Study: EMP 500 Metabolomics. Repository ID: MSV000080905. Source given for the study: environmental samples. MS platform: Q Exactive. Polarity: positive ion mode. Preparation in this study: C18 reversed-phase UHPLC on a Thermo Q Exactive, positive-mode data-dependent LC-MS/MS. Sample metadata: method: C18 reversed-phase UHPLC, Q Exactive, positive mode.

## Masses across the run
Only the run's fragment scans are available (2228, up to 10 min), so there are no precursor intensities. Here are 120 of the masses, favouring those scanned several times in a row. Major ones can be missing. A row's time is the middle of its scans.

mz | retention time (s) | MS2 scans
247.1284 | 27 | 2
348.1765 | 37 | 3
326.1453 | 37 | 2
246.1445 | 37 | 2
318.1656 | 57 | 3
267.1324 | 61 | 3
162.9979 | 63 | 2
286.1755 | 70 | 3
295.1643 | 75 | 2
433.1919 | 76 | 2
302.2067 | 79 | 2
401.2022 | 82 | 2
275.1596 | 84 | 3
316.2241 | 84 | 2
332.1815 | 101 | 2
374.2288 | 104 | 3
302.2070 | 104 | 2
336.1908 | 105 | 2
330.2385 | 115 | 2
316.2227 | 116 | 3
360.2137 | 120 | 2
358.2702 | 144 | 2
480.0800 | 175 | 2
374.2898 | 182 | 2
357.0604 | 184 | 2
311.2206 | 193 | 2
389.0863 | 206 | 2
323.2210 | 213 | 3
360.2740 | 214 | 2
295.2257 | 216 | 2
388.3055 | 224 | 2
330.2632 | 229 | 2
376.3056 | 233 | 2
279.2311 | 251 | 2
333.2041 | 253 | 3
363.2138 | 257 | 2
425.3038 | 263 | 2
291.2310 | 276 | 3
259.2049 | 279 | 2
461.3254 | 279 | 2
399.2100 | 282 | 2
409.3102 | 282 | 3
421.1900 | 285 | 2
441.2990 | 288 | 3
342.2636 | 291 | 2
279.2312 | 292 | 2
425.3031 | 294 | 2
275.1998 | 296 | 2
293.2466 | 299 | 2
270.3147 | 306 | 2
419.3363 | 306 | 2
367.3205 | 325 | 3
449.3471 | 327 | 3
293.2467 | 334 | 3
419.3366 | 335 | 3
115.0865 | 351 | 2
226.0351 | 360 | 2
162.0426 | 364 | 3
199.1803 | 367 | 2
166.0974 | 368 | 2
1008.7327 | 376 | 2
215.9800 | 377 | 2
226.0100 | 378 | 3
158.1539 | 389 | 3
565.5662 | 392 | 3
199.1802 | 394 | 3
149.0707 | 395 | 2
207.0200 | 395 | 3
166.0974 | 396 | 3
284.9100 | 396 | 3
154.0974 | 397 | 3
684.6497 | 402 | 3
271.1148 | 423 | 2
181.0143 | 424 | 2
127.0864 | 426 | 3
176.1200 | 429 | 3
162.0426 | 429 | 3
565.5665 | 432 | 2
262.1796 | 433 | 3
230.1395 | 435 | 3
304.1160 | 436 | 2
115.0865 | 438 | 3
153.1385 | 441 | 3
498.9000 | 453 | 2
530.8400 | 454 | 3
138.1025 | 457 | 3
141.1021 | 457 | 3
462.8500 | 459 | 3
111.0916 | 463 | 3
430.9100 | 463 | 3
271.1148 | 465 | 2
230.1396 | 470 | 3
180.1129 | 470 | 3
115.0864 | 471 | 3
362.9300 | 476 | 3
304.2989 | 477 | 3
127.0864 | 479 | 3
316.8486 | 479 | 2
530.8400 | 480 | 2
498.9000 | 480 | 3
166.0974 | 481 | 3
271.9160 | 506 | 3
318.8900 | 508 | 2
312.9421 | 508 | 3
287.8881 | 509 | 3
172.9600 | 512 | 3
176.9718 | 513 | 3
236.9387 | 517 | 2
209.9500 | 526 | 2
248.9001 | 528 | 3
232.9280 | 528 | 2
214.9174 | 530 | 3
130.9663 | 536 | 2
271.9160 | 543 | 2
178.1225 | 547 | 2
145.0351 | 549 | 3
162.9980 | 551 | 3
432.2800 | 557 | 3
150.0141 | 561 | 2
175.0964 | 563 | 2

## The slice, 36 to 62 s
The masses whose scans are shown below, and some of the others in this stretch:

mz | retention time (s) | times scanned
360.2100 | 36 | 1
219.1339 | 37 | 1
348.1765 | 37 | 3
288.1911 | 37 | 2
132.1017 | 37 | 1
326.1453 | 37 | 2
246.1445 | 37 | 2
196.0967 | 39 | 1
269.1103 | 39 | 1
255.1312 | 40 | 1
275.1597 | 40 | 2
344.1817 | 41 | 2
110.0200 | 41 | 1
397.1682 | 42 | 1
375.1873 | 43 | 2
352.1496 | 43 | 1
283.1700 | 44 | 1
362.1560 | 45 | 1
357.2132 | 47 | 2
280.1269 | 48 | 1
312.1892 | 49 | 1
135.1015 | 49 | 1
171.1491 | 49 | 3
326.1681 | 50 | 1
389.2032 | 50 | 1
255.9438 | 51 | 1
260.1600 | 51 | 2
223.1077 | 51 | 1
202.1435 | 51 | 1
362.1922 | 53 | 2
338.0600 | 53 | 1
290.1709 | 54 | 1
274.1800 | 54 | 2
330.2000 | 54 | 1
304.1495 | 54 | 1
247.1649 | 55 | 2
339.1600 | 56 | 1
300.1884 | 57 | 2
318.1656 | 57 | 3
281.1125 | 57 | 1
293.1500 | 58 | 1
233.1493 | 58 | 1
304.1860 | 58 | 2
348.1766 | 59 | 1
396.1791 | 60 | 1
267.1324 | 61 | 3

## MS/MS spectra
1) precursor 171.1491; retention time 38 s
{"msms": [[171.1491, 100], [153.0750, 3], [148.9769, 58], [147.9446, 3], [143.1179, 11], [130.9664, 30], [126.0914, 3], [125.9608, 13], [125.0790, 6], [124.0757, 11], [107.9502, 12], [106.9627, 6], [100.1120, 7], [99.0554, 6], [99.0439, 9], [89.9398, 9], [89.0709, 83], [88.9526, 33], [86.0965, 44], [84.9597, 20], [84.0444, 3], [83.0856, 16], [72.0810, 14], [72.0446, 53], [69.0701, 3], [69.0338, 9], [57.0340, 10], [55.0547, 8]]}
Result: Likely formula C9H18N2O ([M+H]+, ion C9H19N2O+). A better scan would help confirm this.
Possible structures for C9H18N2O [M+H]+ (probability): 3-Cyclohexyl-1,1-dimethylurea, CN(C)C(=O)NC1CCCCC1, p=10% | 1-Cyclohexyl-3-ethylurea, CCNC(=O)NC1CCCCC1, p=3% | something else, p=87%

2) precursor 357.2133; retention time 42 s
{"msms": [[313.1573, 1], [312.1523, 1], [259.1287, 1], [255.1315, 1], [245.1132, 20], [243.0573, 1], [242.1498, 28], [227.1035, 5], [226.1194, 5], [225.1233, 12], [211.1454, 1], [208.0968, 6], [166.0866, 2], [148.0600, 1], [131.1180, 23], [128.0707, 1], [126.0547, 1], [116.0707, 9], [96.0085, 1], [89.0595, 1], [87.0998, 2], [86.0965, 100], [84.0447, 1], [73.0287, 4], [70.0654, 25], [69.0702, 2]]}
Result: Likely formula C16H28N4O5 ([M+H]+, ion C16H29N4O5+).
Possible structures for C16H28N4O5 [M+H]+ (probability): Ile-Gln-Pro, CCC(C)C(N)C(=O)NC(CCC(N)=O)C(=O)N1CCCC1C(=O)O, p=29% | Leu-Gln-Pro, CC(C)CC(N)C(=O)NC(CCC(N)=O)C(=O)N1CCCC1C(=O)O, p=6% | something else, p=65%

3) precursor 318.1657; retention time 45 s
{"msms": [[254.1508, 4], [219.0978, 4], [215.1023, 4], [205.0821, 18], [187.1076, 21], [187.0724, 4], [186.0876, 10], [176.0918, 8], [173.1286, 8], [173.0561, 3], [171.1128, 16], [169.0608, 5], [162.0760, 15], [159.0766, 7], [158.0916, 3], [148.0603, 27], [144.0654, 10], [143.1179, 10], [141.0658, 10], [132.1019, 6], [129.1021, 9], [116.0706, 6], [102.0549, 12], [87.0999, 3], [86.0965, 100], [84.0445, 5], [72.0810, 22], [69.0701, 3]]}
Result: Likely formula C13H23N3O6 ([M+H]+, ion C13H24N3O6+).

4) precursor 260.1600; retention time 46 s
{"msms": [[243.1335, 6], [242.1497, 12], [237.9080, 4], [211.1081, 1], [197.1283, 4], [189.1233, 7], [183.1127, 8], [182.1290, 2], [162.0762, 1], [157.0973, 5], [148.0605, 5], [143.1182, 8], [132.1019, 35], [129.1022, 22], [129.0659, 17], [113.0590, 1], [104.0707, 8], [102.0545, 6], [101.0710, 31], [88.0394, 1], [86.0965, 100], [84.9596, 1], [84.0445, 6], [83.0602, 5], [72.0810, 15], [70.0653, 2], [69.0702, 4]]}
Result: Likely formula C11H21N3O4 ([M+H]+, ion C11H22N3O4+). Class: Carboxylic acids and derivatives.

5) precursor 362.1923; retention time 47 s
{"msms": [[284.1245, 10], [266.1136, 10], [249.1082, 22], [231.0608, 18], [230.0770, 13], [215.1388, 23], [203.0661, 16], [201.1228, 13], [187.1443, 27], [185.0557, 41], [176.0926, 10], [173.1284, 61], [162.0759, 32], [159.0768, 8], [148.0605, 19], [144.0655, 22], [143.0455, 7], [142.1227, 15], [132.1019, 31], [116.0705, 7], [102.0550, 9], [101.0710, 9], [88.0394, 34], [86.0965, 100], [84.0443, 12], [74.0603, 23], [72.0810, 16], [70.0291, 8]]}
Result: Likely formula C15H27N3O7 ([M+H]+, ion C15H28N3O7+).

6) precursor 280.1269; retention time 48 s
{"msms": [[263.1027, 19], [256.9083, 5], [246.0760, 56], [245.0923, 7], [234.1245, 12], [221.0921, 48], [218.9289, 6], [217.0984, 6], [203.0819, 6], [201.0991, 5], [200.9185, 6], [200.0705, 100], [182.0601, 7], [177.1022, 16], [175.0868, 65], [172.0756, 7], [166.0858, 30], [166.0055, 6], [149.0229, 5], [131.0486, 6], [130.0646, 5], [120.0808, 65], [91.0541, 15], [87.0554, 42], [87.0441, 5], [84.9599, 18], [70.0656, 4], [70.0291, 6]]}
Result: Putatively asparaginyl-phenylalanine (C13H17N3O4, [M+H]+): NC(=O)CC(N)C(=O)NC(Cc1ccccc1)C(=O)O. Compound class: Organic acids and derivatives > Carboxylic acids and derivatives.

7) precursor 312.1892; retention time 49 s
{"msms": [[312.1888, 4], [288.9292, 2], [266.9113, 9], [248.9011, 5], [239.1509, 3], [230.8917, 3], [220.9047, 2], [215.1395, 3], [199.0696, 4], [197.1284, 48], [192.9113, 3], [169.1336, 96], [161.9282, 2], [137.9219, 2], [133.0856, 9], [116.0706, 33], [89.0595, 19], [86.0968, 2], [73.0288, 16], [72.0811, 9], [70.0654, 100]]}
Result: Tentatively Pro-Val-Pro, CC(C)C(NC(=O)C1CCCN1)C(=O)N1CCCC1C(=O)O or a related isomer (C15H25N3O4, [M+H]+). Class: Carboxylic acids and derivatives.

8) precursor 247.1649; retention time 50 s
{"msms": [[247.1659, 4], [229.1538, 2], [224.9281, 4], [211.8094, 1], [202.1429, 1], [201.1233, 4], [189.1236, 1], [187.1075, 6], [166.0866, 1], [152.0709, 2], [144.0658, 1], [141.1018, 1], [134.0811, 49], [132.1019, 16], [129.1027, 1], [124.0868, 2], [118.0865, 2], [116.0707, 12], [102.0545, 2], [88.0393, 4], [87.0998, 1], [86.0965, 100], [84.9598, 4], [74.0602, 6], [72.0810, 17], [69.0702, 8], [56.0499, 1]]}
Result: Ion formula C11H23N2O4+; adduct and structure open. Class: Carboxylic acids and derivatives.

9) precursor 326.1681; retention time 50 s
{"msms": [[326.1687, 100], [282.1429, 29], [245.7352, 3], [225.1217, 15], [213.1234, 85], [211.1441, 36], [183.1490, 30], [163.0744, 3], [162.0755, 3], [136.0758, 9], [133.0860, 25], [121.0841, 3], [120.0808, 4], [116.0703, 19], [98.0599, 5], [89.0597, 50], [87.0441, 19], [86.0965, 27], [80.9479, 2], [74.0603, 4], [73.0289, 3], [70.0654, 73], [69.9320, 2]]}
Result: Tentatively Ser-Val-Val, CC(C)C(NC(=O)C(NC(=O)C(N)CO)C(C)C)C(=O)O or a related isomer (C13H25N3O5, [M+Na]+). Another ion of the same compound would help confirm this.

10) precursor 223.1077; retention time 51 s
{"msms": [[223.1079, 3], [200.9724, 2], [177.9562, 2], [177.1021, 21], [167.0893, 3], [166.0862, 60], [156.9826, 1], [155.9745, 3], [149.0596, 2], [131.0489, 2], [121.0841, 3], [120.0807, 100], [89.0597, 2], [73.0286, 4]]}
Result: [M+H]+ of Glycyl-L-phenylalanine (C11H14N2O3); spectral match. NCC(=O)NC(Cc1ccccc1)C(=O)O No standard was run, so an isomer is possible. Class: Organic acids and derivatives / Carboxylic acids and derivatives.

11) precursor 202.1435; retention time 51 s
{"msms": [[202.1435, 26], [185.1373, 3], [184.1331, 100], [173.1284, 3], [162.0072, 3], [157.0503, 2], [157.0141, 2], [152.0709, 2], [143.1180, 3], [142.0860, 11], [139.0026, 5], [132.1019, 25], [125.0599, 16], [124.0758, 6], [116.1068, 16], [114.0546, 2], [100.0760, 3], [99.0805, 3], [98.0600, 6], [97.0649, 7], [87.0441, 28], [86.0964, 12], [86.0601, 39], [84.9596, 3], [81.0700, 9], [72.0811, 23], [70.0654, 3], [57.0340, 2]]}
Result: Likely formula C10H19NO3 ([M+H]+, ion C10H20NO3+).

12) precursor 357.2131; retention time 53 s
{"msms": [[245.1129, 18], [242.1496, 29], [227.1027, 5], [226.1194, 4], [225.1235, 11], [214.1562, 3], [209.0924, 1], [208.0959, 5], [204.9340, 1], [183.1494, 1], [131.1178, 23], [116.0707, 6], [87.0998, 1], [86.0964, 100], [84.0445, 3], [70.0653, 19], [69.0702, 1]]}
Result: Likely formula C16H28N4O5 ([M+H]+, ion C16H29N4O5+).
Possible structures for C16H28N4O5 [M+H]+ (probability): Ile-Gln-Pro, CCC(C)C(N)C(=O)NC(CCC(N)=O)C(=O)N1CCCC1C(=O)O, p=29% | Leu-Gln-Pro, CC(C)CC(N)C(=O)NC(CCC(N)=O)C(=O)N1CCCC1C(=O)O, p=6% | something else, p=65%

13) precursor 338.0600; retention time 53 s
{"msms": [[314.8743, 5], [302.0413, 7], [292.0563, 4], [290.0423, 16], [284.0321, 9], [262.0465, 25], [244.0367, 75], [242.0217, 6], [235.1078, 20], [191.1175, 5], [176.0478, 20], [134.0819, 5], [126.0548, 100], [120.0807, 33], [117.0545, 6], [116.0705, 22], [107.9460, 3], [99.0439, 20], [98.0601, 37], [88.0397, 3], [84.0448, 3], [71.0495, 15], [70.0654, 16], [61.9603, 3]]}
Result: Formula candidates: C9H18NNaO9P+, score 0.25. Fragments with one fitting formula: 120.0807 C8H10N+, 116.0705 C5H10NO2+, 98.0601 C5H8NO+, 71.0495 C4H7O+, 70.0654 C4H8N+. Possible markers: 120.0807 (phenylalanine immonium), 70.0654 (proline immonium).

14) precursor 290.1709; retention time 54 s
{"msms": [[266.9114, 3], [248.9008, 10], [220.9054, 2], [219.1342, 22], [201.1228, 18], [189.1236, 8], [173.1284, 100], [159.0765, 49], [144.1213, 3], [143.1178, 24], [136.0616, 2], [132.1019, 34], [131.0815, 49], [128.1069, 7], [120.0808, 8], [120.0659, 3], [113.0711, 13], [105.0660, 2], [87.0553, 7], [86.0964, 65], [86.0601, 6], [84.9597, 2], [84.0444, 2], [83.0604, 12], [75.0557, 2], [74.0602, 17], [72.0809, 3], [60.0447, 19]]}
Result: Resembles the [M+H]+ spectrum of Ser-Ile (CCC(C)C(NC(=O)C(N)CO)C(=O)O, m/z 219.1339); the precursor differs by +C3H5NO. Likely C12H23N3O5, observed as [M+H]+. The formula is firmer than the structure.

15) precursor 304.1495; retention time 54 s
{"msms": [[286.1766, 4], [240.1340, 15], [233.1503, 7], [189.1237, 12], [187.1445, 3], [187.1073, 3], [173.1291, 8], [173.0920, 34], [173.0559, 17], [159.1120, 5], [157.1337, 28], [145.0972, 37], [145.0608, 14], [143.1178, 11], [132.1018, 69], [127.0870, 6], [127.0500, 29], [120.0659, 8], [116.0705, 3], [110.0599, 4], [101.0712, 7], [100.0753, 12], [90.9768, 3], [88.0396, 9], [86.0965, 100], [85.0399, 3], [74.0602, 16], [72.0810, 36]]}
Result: Likely formula C12H21N3O6 ([M+H]+, ion C12H22N3O6+). Class: Polypeptides.
Possible structures for C12H21N3O6 [M+H]+ (probability): Asp-Gly-Ile, CCC(C)C(NC(=O)CNC(=O)C(N)CC(=O)O)C(=O)O, p=6% | Asp-Gly-Leu, CC(C)CC(NC(=O)CNC(=O)C(N)CC(=O)O)C(=O)O, p=5% | something else, p=89%

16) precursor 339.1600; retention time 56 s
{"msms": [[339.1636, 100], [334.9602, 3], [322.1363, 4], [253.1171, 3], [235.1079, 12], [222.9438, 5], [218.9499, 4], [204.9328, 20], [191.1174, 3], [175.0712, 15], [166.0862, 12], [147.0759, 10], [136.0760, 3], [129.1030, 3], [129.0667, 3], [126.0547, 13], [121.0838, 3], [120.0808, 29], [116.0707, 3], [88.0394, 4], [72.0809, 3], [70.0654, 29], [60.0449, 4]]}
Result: Fragments with one fitting formula: 120.0808 C8H10N+, 88.0394 C3H6NO2+, 72.0809 C4H10N+, 70.0654 C4H8N+, 60.0449 C2H6NO+. Possible markers: 120.0808 (phenylalanine immonium), 70.0654 (proline immonium).

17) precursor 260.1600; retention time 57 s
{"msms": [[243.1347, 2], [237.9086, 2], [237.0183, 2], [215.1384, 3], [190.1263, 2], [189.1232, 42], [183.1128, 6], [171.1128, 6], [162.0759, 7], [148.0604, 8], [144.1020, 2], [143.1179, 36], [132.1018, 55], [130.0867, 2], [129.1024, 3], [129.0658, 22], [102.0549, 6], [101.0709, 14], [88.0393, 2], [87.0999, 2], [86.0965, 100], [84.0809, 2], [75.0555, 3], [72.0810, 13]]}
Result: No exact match. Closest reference: Gly-Ile, CCC(C)C(NC(=O)CN)C(=O)O ([M+H]+ 189.1234), shifted by +71.0371 (+C3H5NO). That gives C11H21N3O4 ([M+H]+). The link is tentative.

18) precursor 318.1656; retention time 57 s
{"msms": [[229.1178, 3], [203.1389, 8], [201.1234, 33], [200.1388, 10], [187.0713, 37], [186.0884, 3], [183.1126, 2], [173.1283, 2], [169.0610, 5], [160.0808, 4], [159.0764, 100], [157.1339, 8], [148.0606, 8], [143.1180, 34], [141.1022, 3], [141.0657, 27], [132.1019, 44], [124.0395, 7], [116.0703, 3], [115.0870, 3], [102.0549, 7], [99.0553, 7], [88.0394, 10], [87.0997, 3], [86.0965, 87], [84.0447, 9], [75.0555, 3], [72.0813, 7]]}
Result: Likely formula C13H23N3O6 ([M+H]+, ion C13H24N3O6+).

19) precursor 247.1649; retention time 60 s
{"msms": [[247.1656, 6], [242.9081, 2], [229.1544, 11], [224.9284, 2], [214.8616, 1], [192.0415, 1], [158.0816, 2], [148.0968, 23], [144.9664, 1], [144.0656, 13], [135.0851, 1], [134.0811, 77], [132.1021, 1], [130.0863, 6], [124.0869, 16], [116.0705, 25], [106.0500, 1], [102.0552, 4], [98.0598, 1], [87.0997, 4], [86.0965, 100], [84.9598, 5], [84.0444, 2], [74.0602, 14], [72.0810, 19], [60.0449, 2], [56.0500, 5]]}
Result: Level 3: related to the [M+H]+ ion of Leu-Glu, CC(C)CC(N)C(=O)NC(CCC(=O)O)C(=O)O, with +H2 -O (-13.9793 Da). Ion C11H23N2O4+, neutral C11H22N2O4. Treat the relationship as a lead only.

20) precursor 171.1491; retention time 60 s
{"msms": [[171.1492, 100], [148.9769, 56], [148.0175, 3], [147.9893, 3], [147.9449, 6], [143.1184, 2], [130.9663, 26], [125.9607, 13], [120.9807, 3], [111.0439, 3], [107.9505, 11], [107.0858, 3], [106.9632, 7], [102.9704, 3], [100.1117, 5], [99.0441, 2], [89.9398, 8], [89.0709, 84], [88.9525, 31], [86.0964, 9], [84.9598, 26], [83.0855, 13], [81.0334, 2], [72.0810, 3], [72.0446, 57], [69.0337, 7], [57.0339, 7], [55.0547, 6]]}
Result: Ion formula C9H19N2O+; adduct and structure open.
Possible structures for C9H18N2O [M+H]+ (probability): 3-Cyclohexyl-1,1-dimethylurea, CN(C)C(=O)NC1CCCCC1, p=36% | something else, p=64%

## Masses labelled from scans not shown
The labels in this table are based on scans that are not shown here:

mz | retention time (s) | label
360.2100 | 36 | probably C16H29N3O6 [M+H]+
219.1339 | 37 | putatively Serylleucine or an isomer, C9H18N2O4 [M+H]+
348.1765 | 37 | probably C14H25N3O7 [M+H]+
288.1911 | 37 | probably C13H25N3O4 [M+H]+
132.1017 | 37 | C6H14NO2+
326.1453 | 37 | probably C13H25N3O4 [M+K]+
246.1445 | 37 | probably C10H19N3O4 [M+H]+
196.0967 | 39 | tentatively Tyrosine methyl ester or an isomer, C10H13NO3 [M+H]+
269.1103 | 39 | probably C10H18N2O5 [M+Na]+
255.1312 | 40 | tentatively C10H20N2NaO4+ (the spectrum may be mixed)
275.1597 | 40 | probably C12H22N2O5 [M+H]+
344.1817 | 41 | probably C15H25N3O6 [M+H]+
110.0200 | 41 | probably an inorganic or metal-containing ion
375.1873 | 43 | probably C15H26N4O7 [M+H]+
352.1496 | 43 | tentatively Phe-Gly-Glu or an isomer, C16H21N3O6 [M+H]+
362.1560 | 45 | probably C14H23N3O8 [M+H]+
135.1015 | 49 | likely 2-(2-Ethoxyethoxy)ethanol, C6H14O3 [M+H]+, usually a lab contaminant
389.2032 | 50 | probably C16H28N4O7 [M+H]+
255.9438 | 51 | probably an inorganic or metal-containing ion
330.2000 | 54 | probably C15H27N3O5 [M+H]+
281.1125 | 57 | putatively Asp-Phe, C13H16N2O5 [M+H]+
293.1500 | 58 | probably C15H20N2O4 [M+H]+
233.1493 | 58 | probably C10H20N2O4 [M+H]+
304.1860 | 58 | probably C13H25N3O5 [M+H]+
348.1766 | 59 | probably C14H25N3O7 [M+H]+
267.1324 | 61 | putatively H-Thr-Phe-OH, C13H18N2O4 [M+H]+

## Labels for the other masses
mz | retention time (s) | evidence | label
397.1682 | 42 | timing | probably [M+Na]+ of the molecule that gives 375.1873 (C15H26N4O7)
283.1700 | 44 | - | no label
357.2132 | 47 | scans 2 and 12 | probably C16H28N4O5 [M+H]+
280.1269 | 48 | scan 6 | putatively asparaginyl-phenylalanine, C13H17N3O4 [M+H]+
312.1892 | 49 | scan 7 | tentatively Pro-Val-Pro or an isomer, C15H25N3O4 [M+H]+
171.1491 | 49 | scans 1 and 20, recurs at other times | probably C9H18N2O [M+H]+ (perhaps background, or a peak's tail)
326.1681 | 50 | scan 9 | tentatively Ser-Val-Val or an isomer, C13H25N3O5 [M+Na]+
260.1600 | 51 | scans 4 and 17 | probably C11H21N3O4 [M+H]+
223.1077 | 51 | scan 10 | putatively Glycyl-L-phenylalanine, C11H14N2O3 [M+H]+
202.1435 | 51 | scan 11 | probably C10H19NO3 [M+H]+
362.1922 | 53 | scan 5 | probably C15H27N3O7 [M+H]+
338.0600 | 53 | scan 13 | no label
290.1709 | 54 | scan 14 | probably C12H23N3O5 [M+H]+
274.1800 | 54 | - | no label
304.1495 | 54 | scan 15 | probably C12H21N3O6 [M+H]+
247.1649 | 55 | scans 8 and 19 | probably C11H22N2O4 [M+H]+
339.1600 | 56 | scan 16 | no label
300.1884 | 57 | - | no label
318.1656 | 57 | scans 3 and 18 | probably C13H23N3O6 [M+H]+
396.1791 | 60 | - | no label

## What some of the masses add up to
- At 43 s, 2 masses probably come from one molecule, C15H26N4O7: 375.1873 [M+H]+ and 397.1682 [M+Na]+.